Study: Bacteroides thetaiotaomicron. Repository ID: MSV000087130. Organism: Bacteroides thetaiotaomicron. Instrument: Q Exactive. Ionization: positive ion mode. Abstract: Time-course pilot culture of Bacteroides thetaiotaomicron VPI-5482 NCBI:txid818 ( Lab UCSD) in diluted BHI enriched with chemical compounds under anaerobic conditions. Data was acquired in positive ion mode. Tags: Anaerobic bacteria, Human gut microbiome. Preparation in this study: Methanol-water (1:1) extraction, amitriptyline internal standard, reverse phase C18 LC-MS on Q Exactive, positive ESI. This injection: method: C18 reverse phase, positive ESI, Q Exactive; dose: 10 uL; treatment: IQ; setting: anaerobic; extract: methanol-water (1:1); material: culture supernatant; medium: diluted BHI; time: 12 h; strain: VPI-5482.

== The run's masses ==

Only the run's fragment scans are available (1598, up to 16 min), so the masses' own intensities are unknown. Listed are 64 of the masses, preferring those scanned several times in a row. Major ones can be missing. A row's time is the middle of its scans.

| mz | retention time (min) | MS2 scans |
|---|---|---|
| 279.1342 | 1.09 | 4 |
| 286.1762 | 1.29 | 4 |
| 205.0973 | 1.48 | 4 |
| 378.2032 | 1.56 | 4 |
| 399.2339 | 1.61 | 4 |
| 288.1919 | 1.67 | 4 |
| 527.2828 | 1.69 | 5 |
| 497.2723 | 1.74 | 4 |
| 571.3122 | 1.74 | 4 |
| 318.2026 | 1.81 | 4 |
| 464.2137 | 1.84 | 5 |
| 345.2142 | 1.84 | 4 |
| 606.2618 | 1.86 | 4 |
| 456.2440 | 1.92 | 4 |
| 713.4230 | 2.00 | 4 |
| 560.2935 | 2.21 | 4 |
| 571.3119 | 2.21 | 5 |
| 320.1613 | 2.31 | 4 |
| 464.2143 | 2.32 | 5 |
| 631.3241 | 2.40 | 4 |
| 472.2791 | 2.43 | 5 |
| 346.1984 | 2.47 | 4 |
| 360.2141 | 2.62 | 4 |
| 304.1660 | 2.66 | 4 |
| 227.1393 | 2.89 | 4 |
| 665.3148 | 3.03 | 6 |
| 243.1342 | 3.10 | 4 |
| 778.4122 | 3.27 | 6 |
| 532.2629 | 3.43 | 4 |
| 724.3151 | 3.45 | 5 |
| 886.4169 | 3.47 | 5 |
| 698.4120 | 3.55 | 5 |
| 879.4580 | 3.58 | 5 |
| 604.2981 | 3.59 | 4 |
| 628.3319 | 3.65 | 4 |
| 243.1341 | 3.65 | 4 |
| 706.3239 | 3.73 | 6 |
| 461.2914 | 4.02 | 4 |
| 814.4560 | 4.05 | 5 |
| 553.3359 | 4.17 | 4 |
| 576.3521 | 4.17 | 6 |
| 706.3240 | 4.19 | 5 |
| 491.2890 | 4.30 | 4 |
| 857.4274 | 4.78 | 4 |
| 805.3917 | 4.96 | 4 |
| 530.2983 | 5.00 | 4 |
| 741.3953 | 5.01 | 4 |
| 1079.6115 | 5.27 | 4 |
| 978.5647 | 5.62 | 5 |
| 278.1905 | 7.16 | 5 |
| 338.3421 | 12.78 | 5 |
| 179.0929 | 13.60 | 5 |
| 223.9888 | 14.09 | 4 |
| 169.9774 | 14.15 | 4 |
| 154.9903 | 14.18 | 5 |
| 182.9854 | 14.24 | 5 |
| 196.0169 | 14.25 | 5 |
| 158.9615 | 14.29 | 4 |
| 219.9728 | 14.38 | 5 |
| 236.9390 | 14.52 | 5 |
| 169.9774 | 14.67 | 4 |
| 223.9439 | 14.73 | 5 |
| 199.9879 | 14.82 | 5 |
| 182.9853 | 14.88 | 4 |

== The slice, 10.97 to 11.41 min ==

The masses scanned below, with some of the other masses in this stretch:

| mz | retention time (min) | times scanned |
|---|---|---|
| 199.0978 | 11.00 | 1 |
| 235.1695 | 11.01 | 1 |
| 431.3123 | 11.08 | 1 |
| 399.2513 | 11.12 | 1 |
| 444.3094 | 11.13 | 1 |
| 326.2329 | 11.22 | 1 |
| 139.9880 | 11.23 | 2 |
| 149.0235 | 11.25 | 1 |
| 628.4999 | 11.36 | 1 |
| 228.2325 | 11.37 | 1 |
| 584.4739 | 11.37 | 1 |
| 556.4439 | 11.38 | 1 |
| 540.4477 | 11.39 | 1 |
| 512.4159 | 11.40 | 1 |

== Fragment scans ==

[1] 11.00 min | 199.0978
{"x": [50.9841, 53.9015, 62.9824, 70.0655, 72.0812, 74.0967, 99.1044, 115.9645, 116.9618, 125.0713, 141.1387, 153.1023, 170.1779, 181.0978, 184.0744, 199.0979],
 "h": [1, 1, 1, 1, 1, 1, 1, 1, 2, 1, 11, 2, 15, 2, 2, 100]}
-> No formula scored well. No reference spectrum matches.

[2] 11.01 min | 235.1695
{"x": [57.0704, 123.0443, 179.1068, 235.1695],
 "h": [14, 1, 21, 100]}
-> [M+H]+ of C15H22O2, probably 3,5-Ditert-butyl-4-hydroxybenzaldehyde, CC(C)(C)c1cc(C=O)cc(C(C)(C)C)c1O. Confidence 0.88.
Possible structures for C15H22O2 [M+H]+ (probability): 3,5-Ditert-butyl-4-hydroxybenzaldehyde, CC(C)(C)c1cc(C=O)cc(C(C)(C)C)c1O 88%; 3,5-Di-tert-butylsalicylaldehyde, CC(C)(C)c1cc(C=O)c(O)c(C(C)(C)C)c1 6%; none of these 6%
Fragment ions: m/z 235.1695 C15H23O2+ (precursor); m/z 179.1068 C11H15O2+ (*c1cc(C=O)cc(C(C)(C)C)c1O); m/z 123.0443 C7H7O2+ (C8H16 lost); m/z 57.0704 C4H9+ (*C(C)(C)C)

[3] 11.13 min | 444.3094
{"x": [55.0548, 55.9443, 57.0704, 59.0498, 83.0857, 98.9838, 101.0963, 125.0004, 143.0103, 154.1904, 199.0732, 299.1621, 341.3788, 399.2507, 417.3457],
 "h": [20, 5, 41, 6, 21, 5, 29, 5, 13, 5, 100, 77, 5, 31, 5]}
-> Likely formula C20H43O7P ([M+NH4]+, ion C20H47NO7P+). Confidence 0.88.
Fragment ions: m/z 399.2507 C18H40O7P+ (C2H7N lost); m/z 299.1621 C12H28O6P+ (C8H19NO lost); m/z 199.0732 C6H16O5P+; m/z 143.0103 C2H8O5P+; m/z 125.0004 C2H6O4P+; m/z 101.0963 C6H13O+; m/z 98.9838 H4O4P+; m/z 83.0857 C6H11+; m/z 59.0498 C3H7O+; m/z 57.0704 C4H9+; m/z 55.0548 C4H7+

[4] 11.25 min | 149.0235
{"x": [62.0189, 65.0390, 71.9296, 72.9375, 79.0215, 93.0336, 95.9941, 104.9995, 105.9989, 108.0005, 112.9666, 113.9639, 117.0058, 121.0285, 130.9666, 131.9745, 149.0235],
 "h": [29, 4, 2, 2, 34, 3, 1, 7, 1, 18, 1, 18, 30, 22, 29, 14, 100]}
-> Composition C8H5O3+; not identified further. May be an in-source fragment. Some main peaks are unassigned, so the spectrum may be mixed.

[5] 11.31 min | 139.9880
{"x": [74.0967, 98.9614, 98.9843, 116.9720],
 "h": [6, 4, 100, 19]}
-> Likely inorganic or metal-containing ion. Confidence 0.80.

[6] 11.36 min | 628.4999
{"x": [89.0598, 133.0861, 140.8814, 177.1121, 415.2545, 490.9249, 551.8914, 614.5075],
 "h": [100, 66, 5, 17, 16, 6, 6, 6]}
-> [M+NH4]+ of C32H66O10; a weak lead is CCCCCCCCCCCCCCOCCOCCOCCOCCOCCOCCOCCOCCOCCO or something close to it. Confidence 0.66. Class: Organooxygen compounds.
Fragment ions: m/z 415.2545 C18H39O10+; m/z 177.1121 C8H17O4+; m/z 133.0861 C6H13O3+; m/z 89.0598 C4H9O2+

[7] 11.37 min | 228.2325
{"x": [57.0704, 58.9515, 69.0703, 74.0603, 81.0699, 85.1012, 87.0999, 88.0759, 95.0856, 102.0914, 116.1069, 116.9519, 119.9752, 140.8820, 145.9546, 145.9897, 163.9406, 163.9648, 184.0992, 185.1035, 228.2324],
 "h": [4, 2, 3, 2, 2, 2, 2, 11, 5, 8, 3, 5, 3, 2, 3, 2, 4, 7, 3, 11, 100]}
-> Likely Tetradecanamide, CCCCCCCCCCCCCC(N)=O or a close isomer (C14H29NO, [M+H]+).

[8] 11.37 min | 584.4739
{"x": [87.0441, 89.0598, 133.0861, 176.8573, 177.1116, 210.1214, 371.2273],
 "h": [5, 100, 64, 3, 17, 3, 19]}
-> [M+NH4]+ of C30H62O9; a weak lead is CCCCCCCCCCCCCCOCCOCCOCCOCCOCCOCCOCCOCCO or something close to it. Confidence 0.60.
Fragment ions: m/z 371.2273 C16H35O9+; m/z 177.1116 C8H17O4+; m/z 133.0861 C6H13O3+; m/z 89.0598 C4H9O2+; m/z 87.0441 C4H7O2+

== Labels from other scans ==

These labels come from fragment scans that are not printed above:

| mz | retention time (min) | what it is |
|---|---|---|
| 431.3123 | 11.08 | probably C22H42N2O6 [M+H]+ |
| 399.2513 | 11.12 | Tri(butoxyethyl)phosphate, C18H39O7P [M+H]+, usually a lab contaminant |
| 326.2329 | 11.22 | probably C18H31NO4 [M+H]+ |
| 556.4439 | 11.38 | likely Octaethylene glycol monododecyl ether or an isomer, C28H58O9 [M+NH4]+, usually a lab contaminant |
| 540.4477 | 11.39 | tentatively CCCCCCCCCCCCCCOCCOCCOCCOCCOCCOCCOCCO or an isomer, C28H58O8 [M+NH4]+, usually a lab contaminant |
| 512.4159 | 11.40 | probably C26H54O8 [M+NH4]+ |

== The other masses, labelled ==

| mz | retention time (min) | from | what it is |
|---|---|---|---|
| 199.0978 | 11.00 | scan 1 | unlabelled |
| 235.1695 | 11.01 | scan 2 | likely 3,5-Ditert-butyl-4-hydroxybenzaldehyde, C15H22O2 [M+H]+, usually a lab contaminant |
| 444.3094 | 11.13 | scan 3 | probably C20H43O7P [M+NH4]+ |
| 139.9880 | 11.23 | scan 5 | probably an inorganic or metal-containing ion |
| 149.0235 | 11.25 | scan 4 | probably C8H5O3+ (the spectrum may be mixed) |
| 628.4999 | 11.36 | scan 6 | tentatively CCCCCCCCCCCCCCOCCOCCOCCOCCOCCOCCOCCOCCOCCO or an isomer, C32H66O10 [M+NH4]+, usually a lab contaminant |
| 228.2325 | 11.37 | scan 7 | likely Tetradecanamide or an isomer, C14H29NO [M+H]+, usually a lab contaminant |
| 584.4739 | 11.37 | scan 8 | tentatively CCCCCCCCCCCCCCOCCOCCOCCOCCOCCOCCOCCOCCO or an isomer, C30H62O9 [M+NH4]+, usually a lab contaminant |